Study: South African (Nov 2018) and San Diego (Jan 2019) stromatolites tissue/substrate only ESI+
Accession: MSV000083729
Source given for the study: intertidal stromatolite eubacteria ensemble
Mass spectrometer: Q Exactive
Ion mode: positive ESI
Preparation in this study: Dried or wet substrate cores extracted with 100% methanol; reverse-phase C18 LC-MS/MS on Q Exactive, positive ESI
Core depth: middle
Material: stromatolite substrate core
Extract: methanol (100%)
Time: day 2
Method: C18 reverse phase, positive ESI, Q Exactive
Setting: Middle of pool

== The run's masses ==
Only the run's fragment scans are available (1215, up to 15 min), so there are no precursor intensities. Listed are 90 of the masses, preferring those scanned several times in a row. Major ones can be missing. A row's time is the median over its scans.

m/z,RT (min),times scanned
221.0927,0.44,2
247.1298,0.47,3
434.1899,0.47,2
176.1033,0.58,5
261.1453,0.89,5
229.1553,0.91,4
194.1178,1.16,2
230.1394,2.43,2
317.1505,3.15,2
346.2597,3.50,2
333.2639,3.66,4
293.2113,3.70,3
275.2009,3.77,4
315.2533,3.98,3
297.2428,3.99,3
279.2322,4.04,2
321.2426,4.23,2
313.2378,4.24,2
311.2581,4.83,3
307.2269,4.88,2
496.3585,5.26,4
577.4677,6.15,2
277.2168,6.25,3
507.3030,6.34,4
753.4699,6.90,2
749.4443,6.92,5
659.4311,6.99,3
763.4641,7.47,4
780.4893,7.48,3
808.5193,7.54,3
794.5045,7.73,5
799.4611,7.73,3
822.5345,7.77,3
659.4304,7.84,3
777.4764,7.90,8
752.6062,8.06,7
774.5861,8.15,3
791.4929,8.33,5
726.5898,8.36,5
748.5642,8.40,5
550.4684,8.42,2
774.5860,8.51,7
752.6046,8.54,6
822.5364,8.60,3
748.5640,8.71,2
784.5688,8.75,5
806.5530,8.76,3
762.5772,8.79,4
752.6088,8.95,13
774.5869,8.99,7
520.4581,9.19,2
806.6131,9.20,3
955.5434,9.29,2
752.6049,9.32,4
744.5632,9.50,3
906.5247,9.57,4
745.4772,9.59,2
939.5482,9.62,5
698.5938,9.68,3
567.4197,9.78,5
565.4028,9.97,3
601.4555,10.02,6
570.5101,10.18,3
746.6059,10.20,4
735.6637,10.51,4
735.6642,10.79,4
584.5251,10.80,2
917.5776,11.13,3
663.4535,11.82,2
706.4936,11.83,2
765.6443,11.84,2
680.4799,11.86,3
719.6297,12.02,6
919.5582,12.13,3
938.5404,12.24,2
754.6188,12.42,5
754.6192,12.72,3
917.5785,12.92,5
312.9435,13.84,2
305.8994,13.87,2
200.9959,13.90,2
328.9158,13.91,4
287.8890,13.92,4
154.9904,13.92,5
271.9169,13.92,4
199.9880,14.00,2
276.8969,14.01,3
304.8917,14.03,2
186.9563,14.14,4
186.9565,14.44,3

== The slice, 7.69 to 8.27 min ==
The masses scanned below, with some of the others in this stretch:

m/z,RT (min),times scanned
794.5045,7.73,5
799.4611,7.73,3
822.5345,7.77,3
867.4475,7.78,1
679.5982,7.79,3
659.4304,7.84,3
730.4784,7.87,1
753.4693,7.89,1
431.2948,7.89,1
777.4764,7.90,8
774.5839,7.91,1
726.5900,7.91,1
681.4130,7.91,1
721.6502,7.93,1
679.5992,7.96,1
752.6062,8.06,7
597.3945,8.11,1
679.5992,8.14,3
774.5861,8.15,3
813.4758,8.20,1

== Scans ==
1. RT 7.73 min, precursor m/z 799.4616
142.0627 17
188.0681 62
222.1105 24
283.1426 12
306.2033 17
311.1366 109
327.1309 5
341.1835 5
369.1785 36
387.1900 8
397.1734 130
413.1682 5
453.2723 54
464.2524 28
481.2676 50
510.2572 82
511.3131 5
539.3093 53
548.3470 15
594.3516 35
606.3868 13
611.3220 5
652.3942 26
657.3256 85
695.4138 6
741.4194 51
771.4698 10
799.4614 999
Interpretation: C44H64N4NaO8+; most likely C44H64N4O8 as [M+Na]+. No structure assigned. Another ion of the same compound would help confirm this. (p = 0.74).
Assigned peaks: m/z 142.0627 C8H9NNa+; m/z 188.0681 C9H11NNaO2+; m/z 222.1105 C10H17NNaO3+; m/z 283.1426 C15H20N2NaO2+; m/z 311.1366 C16H20N2NaO3+; m/z 341.1835 C18H26N2NaO3+; m/z 387.1900 C19H28N2NaO5+; m/z 464.2524 C25H35N3NaO4+; m/z 510.2572 C26H37N3NaO6+; m/z 594.3516 C32H49N3NaO6+; m/z 606.3868 C34H53N3NaO5+ (loss of C10H11NO3); m/z 611.3220 C34H44N4NaO5+ (loss of C10H20O3); m/z 657.3256 C35H46N4NaO7+ (loss of C9H18O); m/z 695.4138 C40H56N4NaO5+ (loss of C4H8O3); m/z 741.4194 C41H58N4NaO7+ (loss of C3H6O); m/z 771.4698 C43H64N4NaO7+ (loss of CO); m/z 799.4614 precursor

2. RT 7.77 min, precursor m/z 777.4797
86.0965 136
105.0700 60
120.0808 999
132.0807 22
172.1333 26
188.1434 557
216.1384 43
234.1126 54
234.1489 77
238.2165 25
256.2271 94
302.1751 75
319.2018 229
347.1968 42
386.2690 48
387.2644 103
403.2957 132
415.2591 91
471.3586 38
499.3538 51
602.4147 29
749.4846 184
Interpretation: C44H65N4O8+; most likely C44H64N4O8 as [M+H]+. No structure assigned. (p = 0.81). Class: Peptidomimetics.
Assigned peaks: m/z 86.0965 C5H12N+; m/z 105.0700 C8H9+; m/z 120.0808 C8H10N+; m/z 188.1434 C13H18N+; m/z 216.1384 C14H18NO+; m/z 234.1126 C13H16NO3+; m/z 234.1489 C14H20NO2+; m/z 256.2271 C15H30NO2+; m/z 302.1751 C18H24NO3+; m/z 319.2018 C18H27N2O3+; m/z 347.1968 C19H27N2O4+; m/z 386.2690 C24H36NO3+; m/z 387.2644 C23H35N2O3+; m/z 403.2957 C24H39N2O3+; m/z 415.2591 C24H35N2O4+; m/z 499.3538 C30H47N2O4+; m/z 749.4846 C43H65N4O7+ (loss of CO)

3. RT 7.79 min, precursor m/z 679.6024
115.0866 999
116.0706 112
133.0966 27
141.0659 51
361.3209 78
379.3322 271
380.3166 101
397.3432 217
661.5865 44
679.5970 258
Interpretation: C41H79N2O5+; most likely C41H78N2O5 as [M+H]+. No structure assigned. (p = 0.97). Class: Carboxylic acids and derivatives.
Chance of each structure for C41H78N2O5 [M+H]+: CCCCCCCCC=CCCCCCCCC(=O)OC(CCCCCCCCCCCCCCC)CC(=O)NC(CCCN)C(=O)O (in silico): 10%; CCCCCCCCC=CCCCCCCCC(=O)OC(CCCCCCCCC)CCCCCCCC(=O)NC(CCCN)C(=O)O: 10%; other: 80%
Assigned peaks: m/z 115.0866 C5H11N2O+; m/z 116.0706 C5H10NO2+; m/z 141.0659 C6H9N2O2+; m/z 361.3209 C23H41N2O+; m/z 379.3322 C23H43N2O2+; m/z 380.3166 C23H42NO3+; m/z 397.3432 C23H45N2O3+; m/z 661.5865 C41H77N2O4+ (loss of H2O); m/z 679.5970 precursor

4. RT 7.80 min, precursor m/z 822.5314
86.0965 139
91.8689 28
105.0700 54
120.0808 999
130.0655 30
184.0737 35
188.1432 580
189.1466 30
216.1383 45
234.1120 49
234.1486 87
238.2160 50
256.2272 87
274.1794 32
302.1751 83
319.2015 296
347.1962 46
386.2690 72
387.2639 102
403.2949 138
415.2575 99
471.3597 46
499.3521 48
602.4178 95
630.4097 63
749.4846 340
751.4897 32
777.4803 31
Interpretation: Low-mass fragments fit 120.0808 C8H10N+, 105.0700 C8H9+, 86.0965 C5H12N+. Commonly read as 120.0808 (phenylalanine immonium), though other structures fit.

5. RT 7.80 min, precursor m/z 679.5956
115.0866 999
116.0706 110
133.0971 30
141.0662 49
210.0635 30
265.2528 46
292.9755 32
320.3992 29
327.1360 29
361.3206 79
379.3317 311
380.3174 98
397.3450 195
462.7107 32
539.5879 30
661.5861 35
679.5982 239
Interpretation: C41H79N2O5+; most likely C41H78N2O5 as [M+H]+. No structure assigned. (p = 0.96). Class: Carboxylic acids and derivatives.
Chance of each structure for C41H78N2O5 [M+H]+: CCCCCCCCC=CCCCCCCCC(=O)OC(CCCCCCCCCCCCCCC)CC(=O)NC(CCCN)C(=O)O (in silico): 10%; CCCCCCCCC=CCCCCCCCC(=O)OC(CCCCCCCCC)CCCCCCCC(=O)NC(CCCN)C(=O)O: 10%; other: 80%
Assigned peaks: m/z 115.0866 C5H11N2O+; m/z 116.0706 C5H10NO2+; m/z 141.0662 C6H9N2O2+; m/z 265.2528 C18H33O+; m/z 361.3206 C23H41N2O+; m/z 379.3317 C23H43N2O2+; m/z 380.3174 C23H42NO3+; m/z 679.5982 precursor

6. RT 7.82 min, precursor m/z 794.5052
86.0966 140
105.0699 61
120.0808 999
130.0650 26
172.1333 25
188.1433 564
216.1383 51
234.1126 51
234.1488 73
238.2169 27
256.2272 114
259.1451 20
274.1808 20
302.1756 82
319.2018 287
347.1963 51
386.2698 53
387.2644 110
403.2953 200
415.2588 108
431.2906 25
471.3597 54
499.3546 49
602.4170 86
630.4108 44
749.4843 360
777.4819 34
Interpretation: Comes out with scan 1, and the two masses fit one molecule, C44H64N4O8, as [M+Na]+ there and [M+NH4]+ here. That would make the ion C44H68N5O8+.
Assigned peaks: m/z 86.0966 C5H12N+; m/z 105.0699 C8H9+; m/z 120.0808 C8H10N+; m/z 188.1433 C13H18N+; m/z 216.1383 C14H18NO+; m/z 234.1126 C13H16NO3+; m/z 234.1488 C14H20NO2+; m/z 256.2272 C15H30NO2+; m/z 302.1756 C18H24NO3+; m/z 319.2018 C18H27N2O3+; m/z 347.1963 C19H27N2O4+; m/z 386.2698 C24H36NO3+; m/z 387.2644 C23H35N2O3+; m/z 403.2953 C24H39N2O3+; m/z 415.2588 C24H35N2O4+; m/z 471.3597 C29H47N2O3+; m/z 499.3546 C30H47N2O4+; m/z 602.4170 C34H56N3O6+ (loss of C10H12N2O2); m/z 630.4108 C35H56N3O7+ (loss of C9H12N2O); m/z 749.4843 C43H65N4O7+ (loss of CH3NO)

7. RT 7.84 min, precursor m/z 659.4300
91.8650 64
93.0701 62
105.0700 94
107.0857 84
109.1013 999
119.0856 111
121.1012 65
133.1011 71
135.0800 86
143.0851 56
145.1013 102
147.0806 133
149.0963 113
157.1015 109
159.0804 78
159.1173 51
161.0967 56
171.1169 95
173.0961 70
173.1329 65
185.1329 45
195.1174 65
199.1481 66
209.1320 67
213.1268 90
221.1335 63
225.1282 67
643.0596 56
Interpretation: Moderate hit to Fucoxanthin, CC(=O)OC1CC(C)(C)C(=C=CC(C)=CC=CC(C)=CC=CC=C(C)C=CC=C(C)C(=O)CC23OC2(C)CC(O)CC3(C)C)C(C)(O)C1; C42H58O6 as [M+H]+. The formula is firmer than the structure. (Lipids and lipid-like molecules > Prenol lipids).
Assigned peaks: m/z 93.0701 C7H9+; m/z 105.0700 C8H9+; m/z 107.0857 C8H11+; m/z 109.1013 C8H13+; m/z 119.0856 C9H11+; m/z 121.1012 C9H13+; m/z 133.1011 C10H13+; m/z 135.0800 C9H11O+; m/z 143.0851 C11H11+; m/z 145.1013 C11H13+; m/z 147.0806 C10H11O+; m/z 149.0963 C10H13O+; m/z 157.1015 C12H13+; m/z 159.0804 C11H11O+; m/z 159.1173 C12H15+; m/z 161.0967 C11H13O+; m/z 171.1169 C13H15+; m/z 173.0961 C12H13O+; m/z 173.1329 C13H17+; m/z 185.1329 C14H17+; m/z 195.1174 C15H15+; m/z 199.1481 C15H19+; m/z 209.1320 C16H17+; m/z 213.1268 C15H17O+; m/z 221.1335 C17H17+; m/z 225.1282 C16H17O+

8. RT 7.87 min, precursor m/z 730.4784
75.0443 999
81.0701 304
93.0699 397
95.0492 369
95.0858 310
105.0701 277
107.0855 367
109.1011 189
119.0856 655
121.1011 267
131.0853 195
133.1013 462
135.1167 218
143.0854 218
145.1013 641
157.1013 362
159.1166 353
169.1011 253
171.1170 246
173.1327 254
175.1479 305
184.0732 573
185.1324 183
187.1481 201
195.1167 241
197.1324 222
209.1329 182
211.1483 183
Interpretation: Low-mass fragments fit 173.1327 C13H17+, 171.1170 C13H15+, 169.1011 C13H13+, 159.1166 C12H15+, 157.1013 C12H13+, 145.1013 C11H13+, 143.0854 C11H11+, 135.1167 C10H15+, 133.1013 C10H13+, 131.0853 C10H11+, 121.1011 C9H13+, 119.0856 C9H11+, 109.1011 C8H13+, 107.0855 C8H11+, 105.0701 C8H9+, 95.0858 C7H11+, 95.0492 C6H7O+, 93.0699 C7H9+, 81.0701 C6H9+, 75.0443 C3H7O2+.

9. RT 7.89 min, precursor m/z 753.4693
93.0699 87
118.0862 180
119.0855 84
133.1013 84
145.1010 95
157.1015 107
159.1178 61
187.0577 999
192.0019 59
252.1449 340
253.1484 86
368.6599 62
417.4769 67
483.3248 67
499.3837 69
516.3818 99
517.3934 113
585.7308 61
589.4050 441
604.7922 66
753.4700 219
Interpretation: Tentative composition C46H66NaO7+. This scan alone may not settle the call. (p = 0.71).
Chance of each structure for C46H66O7 [M+Na]+: Myxoxanthophyll, CC(C=CC=C(C)C=CC=C(C)C=CC(OC1OC(C)C(O)C(O)C1O)C(C)(C)O)=CC=CC=C(C)C=CC=C(C)C=CC1=C(C)CC(O)CC1(C)C: 10%; other: 90%
Assigned peaks: m/z 93.0699 C7H9+; m/z 119.0855 C9H11+; m/z 133.1013 C10H13+; m/z 145.1010 C11H13+; m/z 157.1015 C12H13+; m/z 159.1178 C12H15+; m/z 187.0577 C6H12NaO5+; m/z 753.4700 precursor

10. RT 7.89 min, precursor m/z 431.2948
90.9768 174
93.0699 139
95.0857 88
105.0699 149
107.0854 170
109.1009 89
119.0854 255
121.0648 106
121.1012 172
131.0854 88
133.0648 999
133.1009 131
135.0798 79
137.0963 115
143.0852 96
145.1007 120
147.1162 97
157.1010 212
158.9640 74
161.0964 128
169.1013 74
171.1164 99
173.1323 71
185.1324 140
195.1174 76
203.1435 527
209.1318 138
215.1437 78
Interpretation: C30H39O2+; most likely C30H38O2 as [M+H]+. No structure assigned. (p = 0.79).
Chance of each structure for C30H38O2 [M+H]+: CC(C=O)=CC=CC(C)=CC=CC=C(C)C=CC=C(C)C=CC1=C(C)C(=O)CCC1(C)C (in silico): 14%; other: 86%
Assigned peaks: m/z 93.0699 C7H9+; m/z 95.0857 C7H11+; m/z 105.0699 C8H9+; m/z 107.0854 C8H11+; m/z 109.1009 C8H13+; m/z 119.0854 C9H11+; m/z 121.0648 C8H9O+; m/z 121.1012 C9H13+; m/z 131.0854 C10H11+; m/z 133.0648 C9H9O+; m/z 133.1009 C10H13+; m/z 135.0798 C9H11O+; m/z 137.0963 C9H13O+; m/z 143.0852 C11H11+; m/z 145.1007 C11H13+; m/z 147.1162 C11H15+; m/z 157.1010 C12H13+; m/z 161.0964 C11H13O+; m/z 169.1013 C13H13+; m/z 171.1164 C13H15+; m/z 173.1323 C13H17+; m/z 185.1324 C14H17+; m/z 195.1174 C15H15+; m/z 203.1435 C14H19O+; m/z 209.1318 C16H17+; m/z 215.1437 C15H19O+

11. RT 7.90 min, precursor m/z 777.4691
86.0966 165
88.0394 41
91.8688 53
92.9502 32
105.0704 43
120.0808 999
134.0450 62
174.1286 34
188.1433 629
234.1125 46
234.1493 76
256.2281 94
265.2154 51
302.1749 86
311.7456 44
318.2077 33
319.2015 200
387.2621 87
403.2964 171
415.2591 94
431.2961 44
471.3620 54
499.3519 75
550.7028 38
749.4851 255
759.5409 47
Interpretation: Low-mass fragments fit 120.0808 C8H10N+, 86.0966 C5H12N+. Commonly read as 120.0808 (phenylalanine immonium), 86.0966 (leucine or isoleucine immonium), though other structures fit.

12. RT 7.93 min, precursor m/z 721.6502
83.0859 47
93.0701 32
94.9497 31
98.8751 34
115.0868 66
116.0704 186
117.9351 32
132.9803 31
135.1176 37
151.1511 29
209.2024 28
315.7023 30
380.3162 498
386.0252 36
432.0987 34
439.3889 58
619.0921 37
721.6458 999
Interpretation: Low-mass fragments fit 116.0704 C5H10NO2+, 115.0868 C5H11N2O+, 93.0701 C7H9+, 83.0859 C6H11+.

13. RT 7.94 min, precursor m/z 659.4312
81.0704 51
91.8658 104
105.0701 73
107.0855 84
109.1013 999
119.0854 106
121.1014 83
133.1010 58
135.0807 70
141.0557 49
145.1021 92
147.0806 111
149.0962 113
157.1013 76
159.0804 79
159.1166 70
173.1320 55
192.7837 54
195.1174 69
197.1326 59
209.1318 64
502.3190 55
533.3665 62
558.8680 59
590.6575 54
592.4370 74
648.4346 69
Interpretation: [M+H]+ of C42H58O6. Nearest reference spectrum Fucoxanthin, CC(=O)OC1CC(C)(C)C(=C=CC(C)=CC=CC(C)=CC=CC=C(C)C=CC=C(C)C(=O)CC23OC2(C)CC(O)CC3(C)C)C(C)(O)C1; the fit is partial, so an isomer is as likely.
Assigned peaks: m/z 81.0704 C6H9+; m/z 105.0701 C8H9+; m/z 107.0855 C8H11+; m/z 109.1013 C8H13+; m/z 119.0854 C9H11+; m/z 121.1014 C9H13+; m/z 133.1010 C10H13+; m/z 135.0807 C9H11O+; m/z 145.1021 C11H13+; m/z 147.0806 C10H11O+; m/z 149.0962 C10H13O+; m/z 157.1013 C12H13+; m/z 159.0804 C11H11O+; m/z 159.1166 C12H15+; m/z 173.1320 C13H17+; m/z 195.1174 C15H15+; m/z 197.1326 C15H17+; m/z 209.1318 C16H17+

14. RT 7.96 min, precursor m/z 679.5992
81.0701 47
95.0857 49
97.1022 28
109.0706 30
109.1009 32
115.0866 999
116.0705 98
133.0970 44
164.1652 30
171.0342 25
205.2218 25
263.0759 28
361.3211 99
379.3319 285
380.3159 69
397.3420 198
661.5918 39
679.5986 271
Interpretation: C41H79N2O5+; most likely C41H78N2O5 as [M+H]+. No structure assigned. (p = 0.96).
Chance of each structure for C41H78N2O5 [M+H]+: CCCCCCCCC=CCCCCCCCC(=O)OC(CCCCCCCCCCCCCCC)CC(=O)NC(CCCN)C(=O)O (in silico): 10%; CCCCCCCCC=CCCCCCCCC(=O)OC(CCCCCCCCC)CCCCCCCC(=O)NC(CCCN)C(=O)O: 10%; other: 80%
Assigned peaks: m/z 81.0701 C6H9+; m/z 95.0857 C7H11+; m/z 115.0866 C5H11N2O+; m/z 116.0705 C5H10NO2+; m/z 133.0970 C5H13N2O2+; m/z 361.3211 C23H41N2O+; m/z 379.3319 C23H43N2O2+; m/z 380.3159 C23H42NO3+; m/z 397.3420 C23H45N2O3+; m/z 679.5986 precursor

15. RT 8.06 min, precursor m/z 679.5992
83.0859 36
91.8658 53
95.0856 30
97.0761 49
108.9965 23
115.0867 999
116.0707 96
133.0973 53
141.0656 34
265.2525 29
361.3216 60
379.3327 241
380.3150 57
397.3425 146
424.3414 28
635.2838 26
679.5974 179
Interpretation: C41H79N2O5+; most likely C41H78N2O5 as [M+H]+. No structure assigned. (p = 0.96).
Chance of each structure for C41H78N2O5 [M+H]+: CCCCCCCCC=CCCCCCCCC(=O)OC(CCCCCCCCCCCCCCC)CC(=O)NC(CCCN)C(=O)O (in silico): 10%; CCCCCCCCC=CCCCCCCCC(=O)OC(CCCCCCCCC)CCCCCCCC(=O)NC(CCCN)C(=O)O: 10%; other: 80%
Assigned peaks: m/z 97.0761 C5H9N2+; m/z 115.0867 C5H11N2O+; m/z 116.0707 C5H10NO2+; m/z 133.0973 C5H13N2O2+; m/z 361.3216 C23H41N2O+; m/z 379.3327 C23H43N2O2+; m/z 380.3150 C23H42NO3+; m/z 397.3425 C23H45N2O3+; m/z 679.5974 precursor

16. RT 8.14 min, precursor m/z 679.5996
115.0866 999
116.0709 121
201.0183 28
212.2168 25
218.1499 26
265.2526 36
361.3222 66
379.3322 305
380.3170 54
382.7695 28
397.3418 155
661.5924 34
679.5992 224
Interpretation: C41H79N2O5+; most likely C41H78N2O5 as [M+H]+. No structure assigned. (p = 0.96). Class: Carboxylic acids and derivatives.
Chance of each structure for C41H78N2O5 [M+H]+: CCCCCCCCC=CCCCCCCCC(=O)OC(CCCCCCCCCCCCCCC)CC(=O)NC(CCCN)C(=O)O (in silico): 10%; CCCCCCCCC=CCCCCCCCC(=O)OC(CCCCCCCCC)CCCCCCCC(=O)NC(CCCN)C(=O)O: 10%; other: 80%
Assigned peaks: m/z 115.0866 C5H11N2O+; m/z 116.0709 C5H10NO2+; m/z 361.3222 C23H41N2O+; m/z 379.3322 C23H43N2O2+; m/z 380.3170 C23H42NO3+; m/z 397.3418 C23H45N2O3+; m/z 679.5992 precursor

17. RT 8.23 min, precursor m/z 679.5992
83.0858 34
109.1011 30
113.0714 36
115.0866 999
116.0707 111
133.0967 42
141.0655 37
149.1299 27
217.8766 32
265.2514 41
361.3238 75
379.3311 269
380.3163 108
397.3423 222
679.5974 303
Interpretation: C41H79N2O5+; most likely C41H78N2O5 as [M+H]+. No structure assigned. (p = 0.97).
Chance of each structure for C41H78N2O5 [M+H]+: CCCCCCCCC=CCCCCCCCC(=O)OC(CCCCCCCCCCCCCCC)CC(=O)NC(CCCN)C(=O)O (in silico): 10%; CCCCCCCCC=CCCCCCCCC(=O)OC(CCCCCCCCC)CCCCCCCC(=O)NC(CCCN)C(=O)O: 10%; other: 80%
Assigned peaks: m/z 115.0866 C5H11N2O+; m/z 116.0707 C5H10NO2+; m/z 133.0967 C5H13N2O2+; m/z 379.3311 C23H43N2O2+; m/z 380.3163 C23H42NO3+; m/z 397.3423 C23H45N2O3+; m/z 679.5974 precursor

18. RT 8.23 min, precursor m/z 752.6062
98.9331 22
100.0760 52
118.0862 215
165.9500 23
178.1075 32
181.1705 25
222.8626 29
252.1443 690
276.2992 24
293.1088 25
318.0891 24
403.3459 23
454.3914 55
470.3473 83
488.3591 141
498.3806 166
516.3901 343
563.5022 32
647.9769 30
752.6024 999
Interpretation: Low-mass fragments fit 118.0862 C5H12NO2+, 100.0760 C5H10NO+. Tentative formulas, best first: C44H82NO8+, score 0.25.

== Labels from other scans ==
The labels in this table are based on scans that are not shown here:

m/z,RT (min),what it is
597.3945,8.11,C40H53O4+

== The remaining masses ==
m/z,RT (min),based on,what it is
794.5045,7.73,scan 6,probably C44H64N4O8 [M+NH4]+
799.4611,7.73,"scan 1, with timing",probably [M+Na]+ of the molecule that gives 794.5045 (C44H64N4O8)
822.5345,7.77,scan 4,unlabelled
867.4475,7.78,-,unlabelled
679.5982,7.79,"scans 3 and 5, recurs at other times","probably C41H78N2O5 [M+H]+ (perhaps background, or a peak's tail)"
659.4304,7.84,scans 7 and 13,"tentatively Fucoxanthin or an isomer, C42H58O6 [M+H]+"
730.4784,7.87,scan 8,unlabelled
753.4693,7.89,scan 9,tentatively C46H66NaO7+
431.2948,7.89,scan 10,probably C30H38O2 [M+H]+
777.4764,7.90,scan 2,probably C44H64N4O8 [M+H]+
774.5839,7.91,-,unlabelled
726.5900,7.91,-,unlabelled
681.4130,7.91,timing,probably [M+Na]+ of the molecule that gives 659.4304 (tentatively Fucoxanthin or an isomer)
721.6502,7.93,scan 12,unlabelled
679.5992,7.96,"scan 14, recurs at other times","probably C41H78N2O5 [M+H]+ (perhaps background, or a peak's tail)"
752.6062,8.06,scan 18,unlabelled
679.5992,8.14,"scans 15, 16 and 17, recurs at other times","probably C41H78N2O5 [M+H]+ (perhaps background, or a peak's tail)"
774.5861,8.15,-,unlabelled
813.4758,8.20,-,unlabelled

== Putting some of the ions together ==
- At 7.73 min, 2 masses probably come from one molecule, C44H64N4O8: 794.5045 [M+NH4]+ and 799.4611 [M+Na]+.
- At 7.84 min, 2 masses probably come from one molecule, tentatively Fucoxanthin or an isomer (C42H58O6): 659.4304 [M+H]+ and 681.4130 [M+Na]+.